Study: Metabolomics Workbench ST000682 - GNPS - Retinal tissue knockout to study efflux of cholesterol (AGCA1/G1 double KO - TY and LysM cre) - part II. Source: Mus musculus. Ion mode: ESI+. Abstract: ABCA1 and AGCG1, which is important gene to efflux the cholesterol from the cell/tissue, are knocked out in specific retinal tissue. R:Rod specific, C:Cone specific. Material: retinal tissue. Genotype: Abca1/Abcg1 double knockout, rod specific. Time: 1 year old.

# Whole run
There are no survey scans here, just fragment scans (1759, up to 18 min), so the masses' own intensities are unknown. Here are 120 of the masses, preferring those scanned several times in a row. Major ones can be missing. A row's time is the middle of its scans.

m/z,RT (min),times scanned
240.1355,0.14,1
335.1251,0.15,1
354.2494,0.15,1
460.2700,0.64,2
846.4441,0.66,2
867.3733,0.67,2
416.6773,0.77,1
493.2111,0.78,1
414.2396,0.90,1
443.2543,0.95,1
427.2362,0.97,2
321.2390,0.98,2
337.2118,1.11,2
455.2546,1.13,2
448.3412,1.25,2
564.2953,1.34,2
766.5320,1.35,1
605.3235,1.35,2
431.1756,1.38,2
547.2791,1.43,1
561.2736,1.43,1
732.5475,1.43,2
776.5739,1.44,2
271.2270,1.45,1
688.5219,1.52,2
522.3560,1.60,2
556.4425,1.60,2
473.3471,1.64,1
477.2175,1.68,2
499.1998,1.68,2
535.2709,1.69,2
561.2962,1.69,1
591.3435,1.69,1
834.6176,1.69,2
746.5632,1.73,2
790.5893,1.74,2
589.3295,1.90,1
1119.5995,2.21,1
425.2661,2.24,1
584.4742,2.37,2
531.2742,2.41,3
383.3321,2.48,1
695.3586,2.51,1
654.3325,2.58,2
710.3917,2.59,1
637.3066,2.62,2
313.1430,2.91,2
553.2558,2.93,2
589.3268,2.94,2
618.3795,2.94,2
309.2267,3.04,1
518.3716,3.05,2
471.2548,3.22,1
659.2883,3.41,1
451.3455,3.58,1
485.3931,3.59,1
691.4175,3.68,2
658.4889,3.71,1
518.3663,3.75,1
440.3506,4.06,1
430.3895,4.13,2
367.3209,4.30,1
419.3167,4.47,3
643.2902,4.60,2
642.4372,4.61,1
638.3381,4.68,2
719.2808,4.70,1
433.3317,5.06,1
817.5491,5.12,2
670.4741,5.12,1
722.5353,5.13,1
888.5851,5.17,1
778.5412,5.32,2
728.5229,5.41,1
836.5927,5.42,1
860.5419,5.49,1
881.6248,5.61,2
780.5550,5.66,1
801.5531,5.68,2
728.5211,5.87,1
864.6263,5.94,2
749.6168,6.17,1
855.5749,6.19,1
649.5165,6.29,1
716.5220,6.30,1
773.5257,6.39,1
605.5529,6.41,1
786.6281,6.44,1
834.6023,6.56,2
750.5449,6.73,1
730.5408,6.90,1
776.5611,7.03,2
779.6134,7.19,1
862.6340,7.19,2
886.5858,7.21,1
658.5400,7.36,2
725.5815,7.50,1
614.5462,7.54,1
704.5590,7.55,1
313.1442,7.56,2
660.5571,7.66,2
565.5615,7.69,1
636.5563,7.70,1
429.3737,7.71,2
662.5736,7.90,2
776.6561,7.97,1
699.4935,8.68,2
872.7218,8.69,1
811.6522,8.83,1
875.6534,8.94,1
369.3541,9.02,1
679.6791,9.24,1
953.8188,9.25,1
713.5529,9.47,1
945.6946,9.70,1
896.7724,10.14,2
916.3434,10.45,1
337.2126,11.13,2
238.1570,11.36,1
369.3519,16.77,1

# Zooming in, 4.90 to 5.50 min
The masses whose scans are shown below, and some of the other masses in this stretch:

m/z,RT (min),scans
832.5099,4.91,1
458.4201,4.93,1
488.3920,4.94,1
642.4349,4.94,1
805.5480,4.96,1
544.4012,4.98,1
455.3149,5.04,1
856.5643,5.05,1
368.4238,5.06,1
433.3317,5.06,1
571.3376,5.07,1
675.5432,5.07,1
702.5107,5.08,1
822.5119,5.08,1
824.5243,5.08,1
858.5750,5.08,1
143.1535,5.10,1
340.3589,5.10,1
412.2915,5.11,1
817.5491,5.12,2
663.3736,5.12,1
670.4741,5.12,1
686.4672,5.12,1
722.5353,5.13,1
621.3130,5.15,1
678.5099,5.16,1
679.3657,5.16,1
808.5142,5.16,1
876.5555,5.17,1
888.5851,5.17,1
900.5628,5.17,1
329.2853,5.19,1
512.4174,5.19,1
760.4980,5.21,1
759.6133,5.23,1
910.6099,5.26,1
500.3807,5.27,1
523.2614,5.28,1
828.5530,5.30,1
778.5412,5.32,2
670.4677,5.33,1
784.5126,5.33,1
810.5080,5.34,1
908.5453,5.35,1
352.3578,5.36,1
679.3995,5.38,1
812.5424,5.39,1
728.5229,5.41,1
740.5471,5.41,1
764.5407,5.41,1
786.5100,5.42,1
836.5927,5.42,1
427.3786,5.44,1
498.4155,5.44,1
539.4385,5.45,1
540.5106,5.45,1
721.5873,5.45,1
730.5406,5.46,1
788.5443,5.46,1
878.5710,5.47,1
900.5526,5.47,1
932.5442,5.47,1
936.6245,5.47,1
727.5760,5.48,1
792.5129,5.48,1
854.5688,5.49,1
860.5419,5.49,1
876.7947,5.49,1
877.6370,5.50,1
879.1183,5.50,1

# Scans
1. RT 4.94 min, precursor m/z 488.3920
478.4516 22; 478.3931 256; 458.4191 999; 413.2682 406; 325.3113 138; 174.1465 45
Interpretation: Ion formula probably C27H54NO6+. Some main peaks are unassigned, so the spectrum may be mixed.

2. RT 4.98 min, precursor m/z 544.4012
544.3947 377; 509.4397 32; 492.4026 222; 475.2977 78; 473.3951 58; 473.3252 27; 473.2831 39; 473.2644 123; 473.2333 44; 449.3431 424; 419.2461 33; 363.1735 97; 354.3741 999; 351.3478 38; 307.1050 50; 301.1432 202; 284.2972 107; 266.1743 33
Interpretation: Ion formula probably C33H54NO5+. Confidence 0.72.
Peaks:
  301.1432 C18H21O4+
  354.3741 C23H48NO+
  449.3431 C31H45O2+
  544.3947 C33H54NO5+ (precursor)

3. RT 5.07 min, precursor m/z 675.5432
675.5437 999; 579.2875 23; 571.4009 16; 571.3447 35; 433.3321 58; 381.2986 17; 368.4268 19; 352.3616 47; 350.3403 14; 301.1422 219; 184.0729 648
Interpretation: [M+H]+ of SM 32:1;O2, C37H75N2O6P (rule-based lipid annotation).
Peaks:
  184.0729 C5H15NO4P+
  675.5437 C37H76N2O6P+ (precursor)

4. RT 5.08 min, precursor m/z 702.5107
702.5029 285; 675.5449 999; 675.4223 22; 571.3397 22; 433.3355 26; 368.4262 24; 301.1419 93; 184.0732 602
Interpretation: phosphatidylcholine; PC 30:2; C38H72NO8P; [M+H]+. Sum composition; the individual chains are not resolved.
Peaks:
  184.0732 C5H15NO4P+
  301.1419 C11H26O7P+
  702.5029 C38H73NO8P+ (precursor)

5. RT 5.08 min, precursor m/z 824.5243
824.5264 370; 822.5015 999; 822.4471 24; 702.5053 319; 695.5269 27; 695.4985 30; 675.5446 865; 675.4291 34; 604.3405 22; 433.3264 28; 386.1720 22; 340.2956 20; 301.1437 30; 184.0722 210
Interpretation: Ion formula probably C46H76NNaO8P+. This ion alone may not settle the call.

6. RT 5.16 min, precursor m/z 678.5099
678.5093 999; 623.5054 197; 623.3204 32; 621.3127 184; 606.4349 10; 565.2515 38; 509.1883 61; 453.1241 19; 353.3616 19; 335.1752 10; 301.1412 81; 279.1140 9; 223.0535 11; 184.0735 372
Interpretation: Fragments are those of a phosphatidylcholine. Mass fits PC 28:0, C36H72NO8P, as [M+H]+. Sum composition; the individual chains are not resolved.
Peaks:
  184.0735 C5H15NO4P+
  301.1412 C11H26O7P+
  623.5054 C34H72O7P+ (C2HNO lost)
  678.5093 C36H73NO8P+ (precursor)

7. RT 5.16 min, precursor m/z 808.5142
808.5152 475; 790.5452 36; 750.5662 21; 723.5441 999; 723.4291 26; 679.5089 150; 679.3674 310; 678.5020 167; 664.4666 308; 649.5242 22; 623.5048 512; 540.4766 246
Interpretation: phosphatidylserine; PS 38:6; C44H74NO10P; [M+H]+. Sum composition; the individual chains are not resolved.
Peaks:
  678.5020 C43H69NO3P+
  679.5089 C40H72O6P+
  808.5152 C44H75NO10P+ (precursor)

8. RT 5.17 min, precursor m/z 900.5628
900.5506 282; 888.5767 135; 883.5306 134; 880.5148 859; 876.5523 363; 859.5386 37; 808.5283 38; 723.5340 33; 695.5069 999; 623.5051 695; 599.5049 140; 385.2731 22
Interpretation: phosphatidylinositol; PI 38:6; C47H79O13P; [M+NH4]+. Sum composition; the individual chains are not resolved.
Peaks:
  599.5049 C39H67O4+

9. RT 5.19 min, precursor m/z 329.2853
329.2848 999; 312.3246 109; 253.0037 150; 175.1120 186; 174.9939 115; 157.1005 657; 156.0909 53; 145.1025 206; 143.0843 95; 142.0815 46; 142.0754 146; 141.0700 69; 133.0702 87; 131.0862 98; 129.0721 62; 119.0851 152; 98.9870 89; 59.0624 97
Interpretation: Low-mass fragments fit 131.0862 C10H11+, 119.0851 C9H11+.

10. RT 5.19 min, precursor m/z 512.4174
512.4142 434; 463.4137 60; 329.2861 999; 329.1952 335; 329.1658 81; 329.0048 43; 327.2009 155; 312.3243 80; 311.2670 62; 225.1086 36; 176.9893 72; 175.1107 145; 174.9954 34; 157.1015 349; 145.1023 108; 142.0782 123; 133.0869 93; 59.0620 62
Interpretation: Low-mass fragments fit 157.1015 C12H13+, 145.1023 C11H13+, 133.0869 C6H13O3+.

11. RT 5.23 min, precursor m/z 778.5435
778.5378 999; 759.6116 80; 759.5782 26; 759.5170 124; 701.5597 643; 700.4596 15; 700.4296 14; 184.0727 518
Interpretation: Level 3: PC 36:6 | C44H76NO8P | [M+H]+.

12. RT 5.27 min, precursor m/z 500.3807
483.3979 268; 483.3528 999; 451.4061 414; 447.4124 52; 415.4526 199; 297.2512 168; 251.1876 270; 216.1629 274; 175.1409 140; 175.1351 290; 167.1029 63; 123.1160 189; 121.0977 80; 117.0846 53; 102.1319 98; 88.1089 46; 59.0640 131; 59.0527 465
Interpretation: Precursor loses NH3 to 483.3528. Low-mass fragments fit 121.0977 C4H13N2O2+.

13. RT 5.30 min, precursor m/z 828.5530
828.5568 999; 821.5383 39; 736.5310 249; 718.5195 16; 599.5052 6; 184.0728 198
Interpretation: PC 40:9, C48H78NO8P, [M+H]+; phosphatidylcholine by its class-specific fragments.
Peaks:
  184.0728 C5H15NO4P+
  718.5195 C42H73NO6P+
  736.5310 C42H75NO7P+ (C6H4O lost)
  828.5568 C48H79NO8P+ (precursor)

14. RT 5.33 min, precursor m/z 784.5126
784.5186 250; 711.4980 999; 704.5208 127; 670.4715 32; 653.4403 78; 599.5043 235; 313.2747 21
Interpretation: Composition C42H75NO10P+; not identified further. Confidence 0.92.
Peaks:
  599.5043 C39H67O4+
  711.4980 C40H72O8P+ (C2H3NO2 lost)
  784.5186 C42H75NO10P+ (precursor)

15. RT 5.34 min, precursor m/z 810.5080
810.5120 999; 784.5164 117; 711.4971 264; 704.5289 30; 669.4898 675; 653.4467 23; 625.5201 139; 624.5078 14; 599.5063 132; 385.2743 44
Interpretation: Lipid: PE 42:11 (C47H72NO8P, [M+H]+). Sum composition; the individual chains are not resolved.
Peaks:
  385.2743 C25H37O3+
  599.5063 C39H67O4+
  625.5201 C41H69O4+
  669.4898 C45H65O4+
  704.5289 C45H70NO5+
  711.4971 C47H67O5+
  810.5120 C47H73NO8P+ (precursor)

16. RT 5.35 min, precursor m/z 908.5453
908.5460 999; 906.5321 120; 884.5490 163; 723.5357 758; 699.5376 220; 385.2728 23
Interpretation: Fragments are those of a phosphatidylserine. Mass fits PS 46:12, C52H78NO10P, as [M+H]+.
Peaks:
  699.5376 C47H71O4+
  908.5460 C52H79NO10P+ (precursor)

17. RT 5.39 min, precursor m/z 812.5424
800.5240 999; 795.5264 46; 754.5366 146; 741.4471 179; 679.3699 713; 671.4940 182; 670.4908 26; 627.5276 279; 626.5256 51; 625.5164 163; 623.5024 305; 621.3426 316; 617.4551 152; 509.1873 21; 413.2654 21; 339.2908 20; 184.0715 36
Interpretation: Fragments are those of a phosphatidylglycerol (or its isomer BMP). Mass fits PG 38:6, C44H75O10P, as [M+NH4]+.
Peaks:
  625.5164 C34H74O7P+
  626.5256 C37H73NO4P+
  754.5366 C42H77NO8P+ (C2H2O2 lost)

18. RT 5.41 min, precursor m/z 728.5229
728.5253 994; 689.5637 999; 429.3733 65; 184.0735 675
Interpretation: Level 3: PC 32:3 | C40H74NO8P | [M+H]+.
Peaks:
  184.0735 C5H15NO4P+
  429.3733 C29H49O2+
  728.5253 C40H75NO8P+ (precursor)

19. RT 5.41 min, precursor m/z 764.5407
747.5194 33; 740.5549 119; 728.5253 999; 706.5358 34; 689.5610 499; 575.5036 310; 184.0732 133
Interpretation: Ion formula probably C40H79NO10P+. Confidence 0.65.
Peaks:
  184.0732 C5H15NO4P+
  575.5036 C37H67O4+
  728.5253 C40H75NO8P+ (2 H2O lost)

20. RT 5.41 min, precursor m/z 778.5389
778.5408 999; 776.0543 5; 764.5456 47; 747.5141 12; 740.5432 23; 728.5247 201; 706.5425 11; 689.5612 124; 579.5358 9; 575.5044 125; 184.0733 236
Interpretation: Fragments are those of a phosphatidylcholine. Mass fits PC 36:6, C44H76NO8P, as [M+H]+. Only the total of carbons and double bonds is known.
Peaks:
  184.0733 C5H15NO4P+
  575.5044 C37H67O4+
  728.5247 C40H75NO8P+ (C4H2 lost)
  778.5408 C44H77NO8P+ (precursor)

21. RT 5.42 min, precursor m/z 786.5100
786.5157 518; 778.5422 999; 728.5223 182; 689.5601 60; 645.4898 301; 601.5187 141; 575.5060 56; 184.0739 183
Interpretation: Ion formula probably C42H75NO10P+. What was isolated is the M+2 isotope of that ion.

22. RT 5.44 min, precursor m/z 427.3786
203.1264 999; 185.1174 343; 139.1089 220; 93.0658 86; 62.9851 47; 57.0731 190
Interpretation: Composition C26H51O4+; not identified further. This ion alone may not settle the call.

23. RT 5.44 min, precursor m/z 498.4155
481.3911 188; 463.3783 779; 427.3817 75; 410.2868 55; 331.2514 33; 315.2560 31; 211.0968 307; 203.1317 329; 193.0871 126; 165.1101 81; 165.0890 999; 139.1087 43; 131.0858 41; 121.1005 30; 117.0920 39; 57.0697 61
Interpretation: Composition C29H56NO5+; not identified further. Confidence 0.99.
Peaks:
  57.0697 C4H9+
  131.0858 C10H11+
  193.0871 C11H13O3+
  203.1317 C13H17NO+•
  211.0968 C11H15O4+
  463.3783 C29H51O4+ (H2O + NH3 lost)
  481.3911 C29H53O5+ (NH3 lost)

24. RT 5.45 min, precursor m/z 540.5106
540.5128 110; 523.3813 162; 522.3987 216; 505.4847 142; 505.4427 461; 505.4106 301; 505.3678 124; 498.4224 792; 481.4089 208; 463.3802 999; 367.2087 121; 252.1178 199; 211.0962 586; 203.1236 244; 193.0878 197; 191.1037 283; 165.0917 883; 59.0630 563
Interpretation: Unassigned.

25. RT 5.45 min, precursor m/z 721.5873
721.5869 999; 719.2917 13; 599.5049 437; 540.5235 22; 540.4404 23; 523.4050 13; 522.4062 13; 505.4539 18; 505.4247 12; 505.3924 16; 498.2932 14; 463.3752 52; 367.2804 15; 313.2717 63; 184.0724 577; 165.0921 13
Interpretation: Ion C39H82N2O7P+, likely [M+H]+ of C39H81N2O7P; structure open. This scan alone may not settle the call. Confidence 0.79.

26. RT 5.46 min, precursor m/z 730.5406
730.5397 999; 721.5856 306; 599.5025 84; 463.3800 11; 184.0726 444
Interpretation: Fragments are those of a phosphatidylcholine. Mass fits PC 32:2, C40H76NO8P, as [M+H]+.
Peaks:
  599.5025 C39H67O4+
  730.5397 C40H77NO8P+ (precursor)

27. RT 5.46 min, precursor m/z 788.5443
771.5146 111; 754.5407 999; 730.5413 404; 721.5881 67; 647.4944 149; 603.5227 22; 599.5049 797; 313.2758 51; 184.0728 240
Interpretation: Composition C42H79NO10P+; not identified further. Confidence 0.97. Class: Glycerophospholipids.
Peaks:
  184.0728 C5H15NO4P+
  313.2758 C19H37O3+
  599.5049 C39H67O4+
  730.5413 C40H77NO8P+ (C2H2O2 lost)

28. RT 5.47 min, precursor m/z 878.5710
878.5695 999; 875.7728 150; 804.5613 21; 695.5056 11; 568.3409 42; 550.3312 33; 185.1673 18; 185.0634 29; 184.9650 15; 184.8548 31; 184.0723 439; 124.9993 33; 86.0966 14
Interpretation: Level 3: PC 44:12 | C52H80NO8P | [M+H]+. Sum composition; the individual chains are not resolved.
Peaks:
  124.9993 C2H6O4P+
  550.3312 C30H49NO6P+
  878.5695 C52H81NO8P+ (precursor)

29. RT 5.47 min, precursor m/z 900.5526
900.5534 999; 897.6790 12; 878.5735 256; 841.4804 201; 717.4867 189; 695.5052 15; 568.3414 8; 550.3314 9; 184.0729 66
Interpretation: Elutes with scan 28, and together they fit one molecule, C52H80NO8P, as [M+H]+ there and [M+Na]+ here. The ion is then C52H80NNaO8P+.
Peaks:
  841.4804 C49H71NaO8P+ (C3H9N lost)
  900.5534 C52H80NNaO8P+ (precursor)

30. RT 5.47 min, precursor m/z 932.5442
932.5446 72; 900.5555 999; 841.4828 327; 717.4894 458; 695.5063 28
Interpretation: Ion formula probably C52H80NNaO10P+. This ion alone may not settle the call.

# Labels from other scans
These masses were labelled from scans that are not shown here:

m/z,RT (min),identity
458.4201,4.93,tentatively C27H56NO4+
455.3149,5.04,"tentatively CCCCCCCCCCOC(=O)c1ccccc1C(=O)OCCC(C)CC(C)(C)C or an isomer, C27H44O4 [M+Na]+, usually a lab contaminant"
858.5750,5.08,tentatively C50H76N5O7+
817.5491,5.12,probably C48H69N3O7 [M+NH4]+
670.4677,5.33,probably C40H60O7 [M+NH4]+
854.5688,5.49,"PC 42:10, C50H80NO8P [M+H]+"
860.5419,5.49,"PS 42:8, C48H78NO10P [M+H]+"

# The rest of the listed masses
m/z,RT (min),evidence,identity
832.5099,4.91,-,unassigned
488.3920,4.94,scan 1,tentatively C27H54NO6+ (the spectrum may be mixed)
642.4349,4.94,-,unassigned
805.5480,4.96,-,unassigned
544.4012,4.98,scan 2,tentatively C33H54NO5+
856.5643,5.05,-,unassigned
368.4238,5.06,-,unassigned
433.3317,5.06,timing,"probably [M+H]+ of the molecule that gives 455.3149 (C27H44O4), usually a lab contaminant"
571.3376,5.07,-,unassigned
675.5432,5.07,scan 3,"SM 32:1;O2, C37H75N2O6P [M+H]+"
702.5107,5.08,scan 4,"PC 30:2, C38H72NO8P [M+H]+"
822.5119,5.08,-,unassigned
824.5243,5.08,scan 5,tentatively C46H76NNaO8P+
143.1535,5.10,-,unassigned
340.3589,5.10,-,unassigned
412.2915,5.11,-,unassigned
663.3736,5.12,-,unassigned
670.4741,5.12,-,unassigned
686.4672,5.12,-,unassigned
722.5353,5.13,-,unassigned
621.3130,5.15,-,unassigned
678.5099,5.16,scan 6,"PC 28:0, C36H72NO8P [M+H]+"
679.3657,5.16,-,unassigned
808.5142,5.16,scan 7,"PS 38:6, C44H74NO10P [M+H]+"
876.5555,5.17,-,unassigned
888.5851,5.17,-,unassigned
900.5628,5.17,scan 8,"PI 38:6, C47H79O13P [M+NH4]+"
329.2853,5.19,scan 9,unassigned
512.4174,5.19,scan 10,unassigned
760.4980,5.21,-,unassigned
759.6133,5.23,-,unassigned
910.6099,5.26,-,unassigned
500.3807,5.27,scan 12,unassigned
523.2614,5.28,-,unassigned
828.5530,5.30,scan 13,"PC 40:9, C48H78NO8P [M+H]+"
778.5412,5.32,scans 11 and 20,"PC 36:6, C44H76NO8P [M+H]+"
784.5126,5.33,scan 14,C42H75NO10P+
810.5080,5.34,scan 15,"PE 42:11, C47H72NO8P [M+H]+"
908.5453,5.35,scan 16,"PS 46:12, C52H78NO10P [M+H]+"
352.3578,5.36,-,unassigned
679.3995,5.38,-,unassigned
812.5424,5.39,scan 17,"PG 38:6 or its isomer BMP, C44H75O10P [M+NH4]+"
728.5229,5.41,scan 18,"PC 32:3, C40H74NO8P [M+H]+"
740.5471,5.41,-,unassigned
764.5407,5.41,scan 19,tentatively C40H79NO10P+
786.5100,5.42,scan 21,perhaps an isotope peak of C42H75NO10P+
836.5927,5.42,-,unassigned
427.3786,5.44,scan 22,probably C26H51O4+
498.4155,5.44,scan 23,C29H56NO5+
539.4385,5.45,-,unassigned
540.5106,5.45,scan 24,unassigned
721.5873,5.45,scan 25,probably C39H81N2O7P [M+H]+
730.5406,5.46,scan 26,"PC 32:2, C40H76NO8P [M+H]+"
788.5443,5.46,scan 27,C42H79NO10P+
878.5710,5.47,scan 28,"PC 44:12, C52H80NO8P [M+H]+"
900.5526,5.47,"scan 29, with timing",probably [M+Na]+ of the molecule that gives 878.5710 (PC 44:12)
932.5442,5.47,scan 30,tentatively C52H80NNaO10P+
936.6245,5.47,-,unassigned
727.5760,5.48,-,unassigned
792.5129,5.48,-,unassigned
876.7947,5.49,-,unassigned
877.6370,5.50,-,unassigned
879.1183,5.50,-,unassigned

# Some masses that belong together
- At 5.04 min, 2 masses probably come from one molecule, tentatively CCCCCCCCCCOC(=O)c1ccccc1C(=O)OCCC(C)CC(C)(C)C or an isomer (C27H44O4), usually a lab contaminant: 455.3149 [M+Na]+ and 433.3317 [M+H]+.
- At 5.47 min, 2 masses probably come from one molecule, PC 44:12 (C52H80NO8P): 878.5710 [M+H]+ and 900.5526 [M+Na]+.